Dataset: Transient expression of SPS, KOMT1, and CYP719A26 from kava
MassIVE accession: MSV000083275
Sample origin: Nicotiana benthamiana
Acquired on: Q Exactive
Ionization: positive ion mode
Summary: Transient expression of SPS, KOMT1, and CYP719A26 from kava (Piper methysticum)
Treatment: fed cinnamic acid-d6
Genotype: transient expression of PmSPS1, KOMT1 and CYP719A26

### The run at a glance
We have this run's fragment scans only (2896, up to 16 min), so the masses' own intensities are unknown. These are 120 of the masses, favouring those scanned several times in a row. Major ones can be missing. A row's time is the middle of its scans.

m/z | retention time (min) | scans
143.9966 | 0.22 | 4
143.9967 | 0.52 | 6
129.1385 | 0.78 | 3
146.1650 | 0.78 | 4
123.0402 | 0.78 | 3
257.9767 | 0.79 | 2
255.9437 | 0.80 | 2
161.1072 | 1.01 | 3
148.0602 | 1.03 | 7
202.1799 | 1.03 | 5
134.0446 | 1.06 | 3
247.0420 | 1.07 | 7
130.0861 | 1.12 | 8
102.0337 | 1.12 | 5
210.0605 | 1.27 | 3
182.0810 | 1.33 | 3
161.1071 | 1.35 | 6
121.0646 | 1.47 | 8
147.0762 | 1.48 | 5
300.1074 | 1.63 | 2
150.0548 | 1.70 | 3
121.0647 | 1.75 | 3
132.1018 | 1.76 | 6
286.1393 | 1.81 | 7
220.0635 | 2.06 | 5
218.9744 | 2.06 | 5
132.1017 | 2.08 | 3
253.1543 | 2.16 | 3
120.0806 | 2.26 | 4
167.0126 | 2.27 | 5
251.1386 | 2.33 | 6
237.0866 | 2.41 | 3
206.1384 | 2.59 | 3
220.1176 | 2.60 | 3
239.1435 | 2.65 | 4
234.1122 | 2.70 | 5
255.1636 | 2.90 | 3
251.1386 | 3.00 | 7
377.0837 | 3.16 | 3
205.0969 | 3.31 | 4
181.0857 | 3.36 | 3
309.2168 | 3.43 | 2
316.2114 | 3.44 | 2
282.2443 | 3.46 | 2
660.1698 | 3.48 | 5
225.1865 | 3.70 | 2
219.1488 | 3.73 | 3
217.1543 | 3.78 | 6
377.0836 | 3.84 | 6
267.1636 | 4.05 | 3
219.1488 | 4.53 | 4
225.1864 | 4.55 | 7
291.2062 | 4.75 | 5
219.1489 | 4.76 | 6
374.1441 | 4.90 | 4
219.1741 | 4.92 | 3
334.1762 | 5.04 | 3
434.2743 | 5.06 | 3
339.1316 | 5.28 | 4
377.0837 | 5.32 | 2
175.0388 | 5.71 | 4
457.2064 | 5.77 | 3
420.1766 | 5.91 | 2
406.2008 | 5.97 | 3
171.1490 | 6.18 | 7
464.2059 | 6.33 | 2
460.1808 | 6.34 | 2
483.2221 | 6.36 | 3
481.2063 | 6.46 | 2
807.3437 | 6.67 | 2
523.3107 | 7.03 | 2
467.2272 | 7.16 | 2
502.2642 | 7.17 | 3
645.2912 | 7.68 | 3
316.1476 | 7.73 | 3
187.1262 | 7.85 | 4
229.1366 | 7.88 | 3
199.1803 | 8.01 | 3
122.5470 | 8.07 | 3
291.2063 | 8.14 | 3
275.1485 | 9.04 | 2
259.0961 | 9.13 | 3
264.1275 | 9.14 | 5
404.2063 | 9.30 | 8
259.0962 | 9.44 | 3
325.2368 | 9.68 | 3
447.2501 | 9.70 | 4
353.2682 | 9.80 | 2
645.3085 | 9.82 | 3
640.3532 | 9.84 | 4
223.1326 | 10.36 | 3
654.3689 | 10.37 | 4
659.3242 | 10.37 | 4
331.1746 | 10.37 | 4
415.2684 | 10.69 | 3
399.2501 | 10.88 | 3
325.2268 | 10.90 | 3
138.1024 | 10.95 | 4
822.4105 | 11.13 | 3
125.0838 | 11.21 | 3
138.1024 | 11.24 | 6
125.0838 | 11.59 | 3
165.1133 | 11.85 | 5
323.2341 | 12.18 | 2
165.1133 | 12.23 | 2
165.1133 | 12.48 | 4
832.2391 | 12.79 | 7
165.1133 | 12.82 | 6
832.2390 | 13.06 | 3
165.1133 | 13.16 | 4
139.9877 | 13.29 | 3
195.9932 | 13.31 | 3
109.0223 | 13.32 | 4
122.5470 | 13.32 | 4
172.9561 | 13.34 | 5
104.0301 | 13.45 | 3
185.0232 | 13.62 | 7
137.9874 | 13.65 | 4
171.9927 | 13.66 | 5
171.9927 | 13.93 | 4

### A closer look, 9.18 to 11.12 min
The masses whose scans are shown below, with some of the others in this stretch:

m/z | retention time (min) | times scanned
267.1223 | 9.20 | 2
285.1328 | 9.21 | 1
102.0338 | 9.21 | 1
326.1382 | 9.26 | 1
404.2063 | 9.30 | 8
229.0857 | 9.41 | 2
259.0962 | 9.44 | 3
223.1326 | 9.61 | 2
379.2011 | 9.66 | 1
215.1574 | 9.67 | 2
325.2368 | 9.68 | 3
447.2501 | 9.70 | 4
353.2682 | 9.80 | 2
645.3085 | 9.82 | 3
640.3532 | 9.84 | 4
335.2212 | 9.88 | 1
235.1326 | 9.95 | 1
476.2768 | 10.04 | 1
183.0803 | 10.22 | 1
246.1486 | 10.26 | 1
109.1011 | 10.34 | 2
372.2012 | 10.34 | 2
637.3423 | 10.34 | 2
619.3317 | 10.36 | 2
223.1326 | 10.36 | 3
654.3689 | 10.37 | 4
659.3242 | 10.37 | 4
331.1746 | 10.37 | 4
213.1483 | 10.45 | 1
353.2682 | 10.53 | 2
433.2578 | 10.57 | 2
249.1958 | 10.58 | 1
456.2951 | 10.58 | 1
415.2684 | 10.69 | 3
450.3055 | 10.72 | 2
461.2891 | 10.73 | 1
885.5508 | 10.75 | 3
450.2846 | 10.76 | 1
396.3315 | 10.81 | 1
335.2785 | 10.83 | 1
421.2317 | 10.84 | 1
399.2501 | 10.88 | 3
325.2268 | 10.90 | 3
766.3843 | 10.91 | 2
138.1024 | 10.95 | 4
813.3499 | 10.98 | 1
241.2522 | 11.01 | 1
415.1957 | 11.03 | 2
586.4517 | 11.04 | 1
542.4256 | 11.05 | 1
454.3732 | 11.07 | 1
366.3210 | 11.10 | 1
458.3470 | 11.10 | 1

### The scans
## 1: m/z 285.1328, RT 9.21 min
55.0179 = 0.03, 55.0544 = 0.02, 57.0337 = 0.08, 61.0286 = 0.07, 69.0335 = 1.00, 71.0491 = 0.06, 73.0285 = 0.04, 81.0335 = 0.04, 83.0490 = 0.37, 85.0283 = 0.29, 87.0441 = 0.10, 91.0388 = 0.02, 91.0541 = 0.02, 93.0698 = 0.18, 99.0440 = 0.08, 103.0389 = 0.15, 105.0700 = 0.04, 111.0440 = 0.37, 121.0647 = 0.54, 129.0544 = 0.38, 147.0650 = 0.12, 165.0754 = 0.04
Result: C14H21O6+; most likely C14H20O6 as [M+H]+. No structure assigned. Confidence 0.99.
Candidates for C14H20O6 [M+H]+, with the chance of each:
- Cc1ccc(C2OCC(O)C(C(O)C(O)CO)O2)cc1: 0.11
- Cc1ccc(C2OC(CO)C(O)C(C(O)CO)O2)cc1: 0.09
- OCC(O)C1OCc2ccccc2COC1C(O)CO: 0.06
- none of these: 0.74
Fragment ions:
- 147.0650 C6H11O4+
- 129.0544 C6H9O3+
- 121.0647 C8H9O+
- 111.0440 C6H7O2+
- 105.0700 C8H9+
- 103.0389 C4H7O3+
- 99.0440 C5H7O2+
- 93.0698 C7H9+
- 87.0441 C4H7O2+
- 85.0283 C4H5O2+
- 83.0490 C5H7O+
- 81.0335 C5H5O+
- 73.0285 C3H5O2+
- 71.0491 C4H7O+
- 69.0335 C4H5O+
- 61.0286 C2H5O2+
- 57.0337 C3H5O+

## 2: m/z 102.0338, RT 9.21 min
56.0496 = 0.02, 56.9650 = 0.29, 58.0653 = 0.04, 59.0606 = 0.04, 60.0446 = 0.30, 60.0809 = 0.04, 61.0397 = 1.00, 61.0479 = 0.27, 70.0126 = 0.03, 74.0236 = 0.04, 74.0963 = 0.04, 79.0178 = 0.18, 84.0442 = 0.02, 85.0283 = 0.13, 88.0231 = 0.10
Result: No confident formula. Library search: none.

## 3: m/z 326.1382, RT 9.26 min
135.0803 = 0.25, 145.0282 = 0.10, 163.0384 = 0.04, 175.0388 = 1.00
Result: The ion is C19H20NO4+. Confidence 1.00. Class: Cinnamic acids and derivatives.
Fragment ions:
- 175.0388 C10H7O3+
- 145.0282 C9H5O2+
- 135.0803 C9H11O+

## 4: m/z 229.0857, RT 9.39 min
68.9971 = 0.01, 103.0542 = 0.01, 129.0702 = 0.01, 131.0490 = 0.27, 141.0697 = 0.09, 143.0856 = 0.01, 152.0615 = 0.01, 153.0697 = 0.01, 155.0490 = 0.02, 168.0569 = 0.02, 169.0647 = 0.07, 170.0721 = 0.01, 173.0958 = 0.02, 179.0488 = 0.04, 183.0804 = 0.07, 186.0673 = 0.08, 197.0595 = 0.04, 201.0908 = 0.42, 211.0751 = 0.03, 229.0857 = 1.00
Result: [M+H]+, C14H12O3, COc1cc(C=Cc2ccccc2)oc(=O)c1, Desmethoxyyangonin [level 2]. (Phenylpropanoids and polyketides > Kavalactones).
Fragment ions:
- 229.0857 C14H13O3+ (precursor)
- 211.0751 C14H11O2+ (loss of H2O)
- 201.0908 C13H13O2+ (loss of CO)
- 197.0595 C13H9O2+ (loss of CH4O)
- 186.0673 C12H10O2+•
- 183.0804 C13H11O+ (loss of CH2O2)
- 179.0488 C13H7O+
- 173.0958 C12H13O+ (loss of C2O2)
- 169.0647 C12H9O+ (loss of C2H4O2)
- 155.0490 C11H7O+ (loss of C3H6O2)
- 153.0697 C12H9+ (loss of C2H4O3)
- 143.0856 C11H11+ (loss of C3H2O3)
- 141.0697 C11H9+ (loss of C3H4O3)
- 131.0490 C9H7O+ (loss of C5H6O2)
- 129.0702 C10H9+
- 103.0542 C8H7+ (*C=Cc1ccccc1)
- 68.9971 C3HO2+

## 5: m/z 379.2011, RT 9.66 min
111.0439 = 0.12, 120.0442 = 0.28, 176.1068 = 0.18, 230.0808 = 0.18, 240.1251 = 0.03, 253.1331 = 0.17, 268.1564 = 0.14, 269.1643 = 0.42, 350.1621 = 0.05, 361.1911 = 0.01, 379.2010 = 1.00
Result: C23H27N2O3+; most likely C23H26N2O3 as [M+H]+. No structure assigned. Confidence 0.82. Class: Benzene and substituted derivatives.
Fragment ions:
- 379.2010 C23H27N2O3+ (precursor)
- 350.1621 C21H22N2O3+•
- 269.1643 C17H21N2O+
- 268.1564 C17H20N2O+•
- 253.1331 C16H17N2O+
- 230.0808 C13H12NO3+
- 176.1068 C11H14NO+
- 120.0442 C7H6NO+
- 111.0439 C6H7O2+

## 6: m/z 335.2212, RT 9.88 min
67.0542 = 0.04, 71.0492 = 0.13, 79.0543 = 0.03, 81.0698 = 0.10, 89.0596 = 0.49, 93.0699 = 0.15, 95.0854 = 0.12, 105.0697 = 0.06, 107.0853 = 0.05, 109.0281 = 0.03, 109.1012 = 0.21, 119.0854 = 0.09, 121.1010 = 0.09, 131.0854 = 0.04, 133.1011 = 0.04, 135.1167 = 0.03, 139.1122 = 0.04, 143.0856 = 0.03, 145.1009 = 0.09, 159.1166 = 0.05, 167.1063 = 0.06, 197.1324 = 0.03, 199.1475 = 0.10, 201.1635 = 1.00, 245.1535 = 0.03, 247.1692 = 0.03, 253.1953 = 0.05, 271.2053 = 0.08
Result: C20H31O4+; most likely C20H30O4 as [M+H]+. No structure assigned. Confidence 0.96.
Candidates for C20H30O4 [M+H]+, with the chance of each:
- CC(C)C1(O)C=C2C(=O)CC3C(C)(C(=O)O)CCCC3(C)C2CC1: 0.08
- CC1(C(=O)O)CCCC2(C)C3CC4OC(C)(C)C4(O)C=C3CCC12: 0.04
- none of these: 0.88
Fragment ions:
- 271.2053 C19H27O+ (loss of CH2O2 + H2O)
- 253.1953 C19H25+
- 201.1635 C15H21+
- 199.1475 C15H19+
- 167.1063 C10H15O2+
- 159.1166 C12H15+
- 145.1009 C11H13+
- 133.1011 C10H13+
- 131.0854 C10H11+
- 121.1010 C9H13+
- 119.0854 C9H11+
- 109.1012 C8H13+
- 107.0853 C8H11+
- 105.0697 C8H9+
- 95.0854 C7H11+
- 93.0699 C7H9+
- 81.0698 C6H9+
- 71.0492 C4H7O+
- 67.0542 C5H7+

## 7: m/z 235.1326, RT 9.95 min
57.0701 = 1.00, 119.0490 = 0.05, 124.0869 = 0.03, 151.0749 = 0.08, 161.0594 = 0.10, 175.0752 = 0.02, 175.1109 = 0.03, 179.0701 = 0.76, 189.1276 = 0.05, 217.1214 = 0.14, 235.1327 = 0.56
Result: The ion is C14H19O3+. Confidence 1.00.
Fragment ions:
- 235.1327 C14H19O3+ (precursor)
- 217.1214 C14H17O2+ (loss of H2O)
- 189.1276 C13H17O+ (loss of CH2O2)
- 179.0701 C10H11O3+ (loss of C4H8)
- 161.0594 C10H9O2+ (loss of C4H10O)
- 151.0749 C9H11O2+ (loss of C5H8O)
- 119.0490 C8H7O+
- 57.0701 C4H9+

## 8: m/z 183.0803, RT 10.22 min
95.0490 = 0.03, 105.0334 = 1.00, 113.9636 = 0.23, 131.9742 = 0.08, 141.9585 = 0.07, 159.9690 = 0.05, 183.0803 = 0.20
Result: [M+H]+ of C13H10O: Benzophenone, O=C(c1ccccc1)c1ccccc1. Confidence 0.94. Class: Benzene and substituted derivatives.
Candidates for C13H10O [M+H]+, with the chance of each:
- Benzophenone, O=C(c1ccccc1)c1ccccc1: 0.94
- none of these: 0.06
Fragment ions:
- 183.0803 C13H11O+ (precursor)
- 105.0334 C7H5O+ benzoyl

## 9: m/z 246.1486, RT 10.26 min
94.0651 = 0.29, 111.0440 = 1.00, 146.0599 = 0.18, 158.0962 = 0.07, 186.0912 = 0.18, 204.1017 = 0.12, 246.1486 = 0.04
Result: C15H20NO2+; most likely C15H19NO2 as [M+H]+. No structure assigned. Confidence 0.82.
Fragment ions:
- 246.1486 C15H20NO2+ (precursor)
- 204.1017 C12H14NO2+ (loss of C3H6)
- 186.0912 C12H12NO+ (loss of C3H8O)
- 158.0962 C11H12N+ (loss of C4H8O2)
- 146.0599 C9H8NO+
- 111.0440 C6H7O2+
- 94.0651 C6H8N+

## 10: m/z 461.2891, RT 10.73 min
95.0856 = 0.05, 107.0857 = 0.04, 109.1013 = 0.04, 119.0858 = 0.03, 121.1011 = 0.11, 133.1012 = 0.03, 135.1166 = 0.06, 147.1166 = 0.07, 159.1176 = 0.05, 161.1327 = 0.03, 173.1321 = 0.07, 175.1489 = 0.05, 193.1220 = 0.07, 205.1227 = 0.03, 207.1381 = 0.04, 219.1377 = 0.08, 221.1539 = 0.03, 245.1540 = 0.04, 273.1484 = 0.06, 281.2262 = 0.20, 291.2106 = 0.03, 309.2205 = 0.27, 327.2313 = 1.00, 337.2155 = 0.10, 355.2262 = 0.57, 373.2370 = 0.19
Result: The ion is C27H41O6+. Confidence 0.99.
Fragment ions:
- 373.2370 C23H33O4+ (loss of C4H8O2)
- 355.2262 C23H31O3+
- 327.2313 C22H31O2+
- 309.2205 C22H29O+
- 281.2262 C21H29+
- 273.1484 C17H21O3+
- 219.1377 C14H19O2+
- 193.1220 C12H17O2+
- 175.1489 C13H19+
- 173.1321 C13H17+
- 159.1176 C12H15+
- 147.1166 C11H15+
- 135.1166 C10H15+
- 121.1011 C9H13+
- 109.1013 C8H13+
- 107.0857 C8H11+
- 95.0856 C7H11+

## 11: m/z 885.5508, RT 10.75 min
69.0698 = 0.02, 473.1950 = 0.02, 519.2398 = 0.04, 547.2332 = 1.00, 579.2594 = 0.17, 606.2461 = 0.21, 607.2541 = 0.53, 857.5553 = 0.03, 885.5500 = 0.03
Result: Tentatively Pheophytin-b, C=Cc1c(C)c2cc3nc(c4c5[nH]c(cc6nc(cc1[nH]2)C(C=O)=C6CC)c(C)c5C(=O)C4C(=O)OC)C(CCC(=O)OCC=C(C)CCCC(C)CCCC(C)CCCC(C)C)C3C or a related isomer (C55H72N4O6, [M+H]+). Confidence 0.67. Class: Tetrapyrroles and derivatives.
Fragment ions:
- 885.5500 C55H73N4O6+ (precursor)
- 607.2541 C35H35N4O6+
- 606.2461 C35H34N4O6+•
- 579.2594 C34H35N4O5+
- 547.2332 C33H31N4O4+

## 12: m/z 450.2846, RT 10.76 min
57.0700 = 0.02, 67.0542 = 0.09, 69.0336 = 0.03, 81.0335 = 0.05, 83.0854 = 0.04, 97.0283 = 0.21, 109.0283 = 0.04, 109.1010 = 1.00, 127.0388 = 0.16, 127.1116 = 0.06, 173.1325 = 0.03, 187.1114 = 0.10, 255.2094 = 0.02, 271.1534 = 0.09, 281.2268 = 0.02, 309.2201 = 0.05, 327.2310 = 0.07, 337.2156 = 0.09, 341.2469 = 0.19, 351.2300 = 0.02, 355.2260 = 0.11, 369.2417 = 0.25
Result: Best ion formula, uncertain: C25H40NO6+. Confidence 0.76.
Fragment ions:
- 369.2417 C24H33O3+
- 355.2260 C23H31O3+
- 341.2469 C23H33O2+
- 337.2156 C23H29O2+
- 327.2310 C22H31O2+
- 309.2201 C22H29O+
- 271.1534 C14H23O5+
- 187.1114 C13H15O+
- 127.1116 C8H15O+
- 127.0388 C6H7O3+
- 109.1010 C8H13+
- 109.0283 C6H5O2+
- 97.0283 C5H5O2+
- 81.0335 C5H5O+
- 67.0542 C5H7+

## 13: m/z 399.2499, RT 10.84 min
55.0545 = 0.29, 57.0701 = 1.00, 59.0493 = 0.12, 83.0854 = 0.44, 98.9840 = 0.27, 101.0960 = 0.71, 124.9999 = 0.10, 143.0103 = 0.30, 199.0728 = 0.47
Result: Putatively Tri(butoxyethyl)phosphate (C18H39O7P, [M+H]+): CCCCOCCOP(=O)(OCCOCCCC)OCCOCCCC. (Organic acids and derivatives > Organic phosphoric acids and derivatives).
Fragment ions:
- 199.0728 C6H16O5P+
- 143.0103 C2H8O5P+
- 124.9999 C2H6O4P+
- 101.0960 C6H13O+ (*CCOCCCC)
- 98.9840 H4O4P+
- 83.0854 C6H11+
- 59.0493 C3H7O+
- 57.0701 C4H9+ (*CCCC)
- 55.0545 C4H7+

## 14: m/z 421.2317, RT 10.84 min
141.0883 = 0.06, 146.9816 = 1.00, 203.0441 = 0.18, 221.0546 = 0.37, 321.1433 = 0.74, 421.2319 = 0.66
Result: Comes out with scan 13, and together they fit one molecule, C18H39O7P, as [M+H]+ there and [M+Na]+ here. That would make the ion C18H39NaO7P+.
Candidates for C18H39O7P [M+Na]+, with the chance of each:
- Tri(butoxyethyl)phosphate, CCCCOCCOP(=O)(OCCOCCCC)OCCOCCCC: 0.17
- none of these: 0.83
Fragment ions:
- 421.2319 C18H39NaO7P+ (precursor)
- 321.1433 C12H27NaO6P+
- 221.0546 C6H15NaO5P+
- 203.0441 C6H13NaO4P+
- 146.9816 C2H5NaO4P+
- 141.0883 C6H14NaO2+

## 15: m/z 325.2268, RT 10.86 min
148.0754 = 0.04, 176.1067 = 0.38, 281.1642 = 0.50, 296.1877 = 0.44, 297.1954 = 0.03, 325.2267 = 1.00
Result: The ion is C21H29N2O+. Confidence 1.00. Class: Benzene and substituted derivatives.
Fragment ions:
- 325.2267 C21H29N2O+ (precursor)
- 297.1954 C19H25N2O+ (loss of C2H4)
- 296.1877 C19H24N2O+•
- 281.1642 C18H21N2O+ (loss of C3H8)
- 176.1067 C11H14NO+
- 148.0754 C9H10NO+

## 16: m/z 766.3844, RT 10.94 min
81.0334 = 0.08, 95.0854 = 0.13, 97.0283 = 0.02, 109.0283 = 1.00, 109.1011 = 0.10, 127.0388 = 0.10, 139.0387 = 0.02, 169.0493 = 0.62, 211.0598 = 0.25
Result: C35H60NO17+; most likely C35H56O17 as [M+NH4]+. No structure assigned. Confidence 0.98. Class: Saccharolipids.
Fragment ions:
- 211.0598 C10H11O5+
- 169.0493 C8H9O4+
- 127.0388 C6H7O3+
- 109.1011 C8H13+
- 109.0283 C6H5O2+
- 95.0854 C7H11+
- 81.0334 C5H5O+

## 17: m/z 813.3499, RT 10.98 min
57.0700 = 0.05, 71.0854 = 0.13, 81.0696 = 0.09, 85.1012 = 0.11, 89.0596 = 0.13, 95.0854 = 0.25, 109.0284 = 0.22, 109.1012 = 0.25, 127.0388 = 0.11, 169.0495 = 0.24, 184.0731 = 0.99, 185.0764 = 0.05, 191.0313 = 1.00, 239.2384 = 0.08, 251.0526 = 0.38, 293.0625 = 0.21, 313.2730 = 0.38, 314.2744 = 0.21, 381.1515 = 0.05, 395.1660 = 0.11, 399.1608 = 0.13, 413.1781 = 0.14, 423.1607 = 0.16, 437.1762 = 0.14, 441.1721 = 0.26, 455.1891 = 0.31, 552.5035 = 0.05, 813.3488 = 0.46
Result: Low-mass fragments fit 169.0495 C8H9O4+, 127.0388 C6H7O3+, 109.1012 C8H13+, 109.0284 C6H5O2+, 95.0854 C7H11+, 89.0596 C4H9O2+, 85.1012 C6H13+, 81.0696 C6H9+, 71.0854 C5H11+. No confident formula. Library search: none.

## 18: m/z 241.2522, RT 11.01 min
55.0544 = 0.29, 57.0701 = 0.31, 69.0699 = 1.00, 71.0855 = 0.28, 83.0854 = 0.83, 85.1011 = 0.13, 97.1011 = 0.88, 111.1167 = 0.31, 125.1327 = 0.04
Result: The ion is C16H33O+. Confidence 1.00.
Fragment ions:
- 111.1167 C8H15+
- 97.1011 C7H13+
- 85.1011 C6H13+
- 83.0854 C6H11+
- 71.0855 C5H11+
- 69.0699 C5H9+
- 57.0701 C4H9+
- 55.0544 C4H7+

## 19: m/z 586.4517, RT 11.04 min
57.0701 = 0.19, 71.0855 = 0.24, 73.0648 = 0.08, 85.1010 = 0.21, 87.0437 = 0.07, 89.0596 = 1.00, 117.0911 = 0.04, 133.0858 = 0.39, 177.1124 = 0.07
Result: Tentatively CCCCCCCCCCCOCCOCCOCCOCCOCCOCCOCCOCCOCCO or a related isomer (C29H60O10, [M+NH4]+). Confidence 0.53. Class: Organooxygen compounds.
Fragment ions:
- 177.1124 C8H17O4+
- 133.0858 C6H13O3+
- 89.0596 C4H9O2+
- 87.0437 C4H7O2+
- 85.1010 C6H13+
- 73.0648 C4H9O+
- 71.0855 C5H11+
- 57.0701 C4H9+

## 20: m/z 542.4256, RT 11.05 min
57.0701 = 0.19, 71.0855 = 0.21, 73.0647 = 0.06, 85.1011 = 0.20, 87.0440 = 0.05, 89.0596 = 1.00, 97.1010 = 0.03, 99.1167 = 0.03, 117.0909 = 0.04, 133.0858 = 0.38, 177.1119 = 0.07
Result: Tentatively CCCCCCCCCCCOCCOCCOCCOCCOCCOCCOCCOCCO or a related isomer (C27H56O9, [M+NH4]+). Confidence 0.61. Class: Organooxygen compounds.
Fragment ions:
- 177.1119 C8H17O4+
- 133.0858 C6H13O3+
- 117.0909 C6H13O2+
- 89.0596 C4H9O2+
- 87.0440 C4H7O2+
- 85.1011 C6H13+
- 73.0647 C4H9O+
- 71.0855 C5H11+
- 57.0701 C4H9+

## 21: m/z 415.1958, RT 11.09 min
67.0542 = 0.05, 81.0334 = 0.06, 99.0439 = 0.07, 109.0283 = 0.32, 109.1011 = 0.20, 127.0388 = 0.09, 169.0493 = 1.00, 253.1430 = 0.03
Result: The ion is C20H31O9+. Confidence 0.99.
Fragment ions:
- 169.0493 C8H9O4+
- 127.0388 C6H7O3+
- 109.1011 C8H13+
- 109.0283 C6H5O2+
- 99.0439 C5H7O2+
- 81.0334 C5H5O+
- 67.0542 C5H7+

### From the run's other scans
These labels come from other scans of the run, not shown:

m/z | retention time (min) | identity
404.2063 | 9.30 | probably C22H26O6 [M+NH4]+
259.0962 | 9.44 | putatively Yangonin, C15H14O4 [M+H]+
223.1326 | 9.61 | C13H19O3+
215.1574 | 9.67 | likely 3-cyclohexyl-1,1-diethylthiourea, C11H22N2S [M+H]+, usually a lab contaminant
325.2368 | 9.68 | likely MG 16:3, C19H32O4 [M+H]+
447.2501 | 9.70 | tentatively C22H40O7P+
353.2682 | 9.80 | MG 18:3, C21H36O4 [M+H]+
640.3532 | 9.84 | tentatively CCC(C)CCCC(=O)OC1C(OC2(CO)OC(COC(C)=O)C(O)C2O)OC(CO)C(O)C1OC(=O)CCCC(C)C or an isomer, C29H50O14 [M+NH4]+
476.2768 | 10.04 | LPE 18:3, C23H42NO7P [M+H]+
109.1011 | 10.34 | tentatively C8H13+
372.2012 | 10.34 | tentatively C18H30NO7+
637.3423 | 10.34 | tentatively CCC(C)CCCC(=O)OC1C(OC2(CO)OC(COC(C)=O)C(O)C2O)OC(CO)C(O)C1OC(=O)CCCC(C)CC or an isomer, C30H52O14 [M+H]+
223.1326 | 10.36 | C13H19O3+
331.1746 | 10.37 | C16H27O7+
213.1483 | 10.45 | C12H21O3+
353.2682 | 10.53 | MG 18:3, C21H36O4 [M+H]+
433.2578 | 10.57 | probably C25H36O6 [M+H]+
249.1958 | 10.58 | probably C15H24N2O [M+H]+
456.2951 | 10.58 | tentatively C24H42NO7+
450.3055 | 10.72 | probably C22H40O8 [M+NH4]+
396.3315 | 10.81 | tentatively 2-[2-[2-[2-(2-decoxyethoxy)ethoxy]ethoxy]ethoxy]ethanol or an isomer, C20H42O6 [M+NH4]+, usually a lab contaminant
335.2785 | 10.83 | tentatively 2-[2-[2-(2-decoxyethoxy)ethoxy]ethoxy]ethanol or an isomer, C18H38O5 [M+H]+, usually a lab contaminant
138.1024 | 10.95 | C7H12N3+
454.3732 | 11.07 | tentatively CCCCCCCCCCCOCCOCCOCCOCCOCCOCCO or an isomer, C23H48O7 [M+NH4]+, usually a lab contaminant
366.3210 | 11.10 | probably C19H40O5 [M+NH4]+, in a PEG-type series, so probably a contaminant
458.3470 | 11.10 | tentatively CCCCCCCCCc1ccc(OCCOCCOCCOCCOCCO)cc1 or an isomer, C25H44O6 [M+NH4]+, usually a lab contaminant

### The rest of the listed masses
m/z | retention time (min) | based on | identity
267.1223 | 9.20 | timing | probably [M+H-H2O]+ of the molecule that gives 285.1328 (C14H20O6)
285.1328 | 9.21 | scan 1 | probably C14H20O6 [M+H]+
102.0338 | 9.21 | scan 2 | unassigned
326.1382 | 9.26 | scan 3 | C19H20NO4+
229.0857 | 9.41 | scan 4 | putatively Desmethoxyyangonin, C14H12O3 [M+H]+
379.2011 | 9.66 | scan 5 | probably C23H26N2O3 [M+H]+
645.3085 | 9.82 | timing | probably [M+Na]+ of the molecule that gives 640.3532 (C29H50O14)
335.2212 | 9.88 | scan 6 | probably C20H30O4 [M+H]+
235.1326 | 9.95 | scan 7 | C14H19O3+
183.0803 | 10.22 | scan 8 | Benzophenone, C13H10O [M+H]+, usually a lab contaminant
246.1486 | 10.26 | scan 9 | probably C15H19NO2 [M+H]+
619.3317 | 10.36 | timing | probably [M+H-H2O]+ of the molecule that gives 637.3423 (C30H52O14)
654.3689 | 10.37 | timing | probably [M+NH4]+ of the molecule that gives 637.3423 (C30H52O14)
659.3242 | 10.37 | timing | probably [M+Na]+ of the molecule that gives 637.3423 (C30H52O14)
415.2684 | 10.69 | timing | probably [M+H-H2O]+ of the molecule that gives 450.3055 (C22H40O8)
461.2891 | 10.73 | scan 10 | C27H41O6+
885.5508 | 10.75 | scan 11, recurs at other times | tentatively Pheophytin-b or an isomer, C55H72N4O6 [M+H]+ (perhaps background, or a peak's tail)
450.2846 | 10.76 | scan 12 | tentatively C25H40NO6+
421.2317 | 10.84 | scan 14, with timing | probably [M+Na]+ of the molecule that gives 399.2501 (putatively Tri(butoxyethyl)phosphate), usually a lab contaminant
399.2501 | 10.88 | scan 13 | putatively Tri(butoxyethyl)phosphate, C18H39O7P [M+H]+, usually a lab contaminant
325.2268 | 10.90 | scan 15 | C21H29N2O+
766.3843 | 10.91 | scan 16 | probably C35H56O17 [M+NH4]+
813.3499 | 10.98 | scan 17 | unassigned
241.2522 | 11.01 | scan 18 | C16H33O+
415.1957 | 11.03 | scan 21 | C20H31O9+
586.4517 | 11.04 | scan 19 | tentatively CCCCCCCCCCCOCCOCCOCCOCCOCCOCCOCCOCCOCCO or an isomer, C29H60O10 [M+NH4]+, usually a lab contaminant
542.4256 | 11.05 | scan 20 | tentatively CCCCCCCCCCCOCCOCCOCCOCCOCCOCCOCCOCCO or an isomer, C27H56O9 [M+NH4]+, usually a lab contaminant

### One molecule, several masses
- At 9.21 min, 2 masses probably come from one molecule, C14H20O6: 285.1328 [M+H]+ and 267.1223 [M+H-H2O]+.
- At 9.84 min, 2 masses probably come from one molecule, tentatively CCC(C)CCCC(=O)OC1C(OC2(CO)OC(COC(C)=O)C(O)C2O)OC(CO)C(O)C1OC(=O)CCCC(C)C or an isomer (C29H50O14): 640.3532 [M+NH4]+ and 645.3085 [M+Na]+.
- At 10.34 min, 4 masses probably come from one molecule, tentatively CCC(C)CCCC(=O)OC1C(OC2(CO)OC(COC(C)=O)C(O)C2O)OC(CO)C(O)C1OC(=O)CCCC(C)CC or an isomer (C30H52O14): 637.3423 [M+H]+, 659.3242 [M+Na]+, 654.3689 [M+NH4]+ and 619.3317 [M+H-H2O]+.
- At 10.72 min, 2 masses probably come from one molecule, C22H40O8: 450.3055 [M+NH4]+ and 415.2684 [M+H-H2O]+.
- At 10.88 min, 2 masses probably come from one molecule, putatively Tri(butoxyethyl)phosphate (C18H39O7P), usually a lab contaminant: 399.2501 [M+H]+ and 421.2317 [M+Na]+.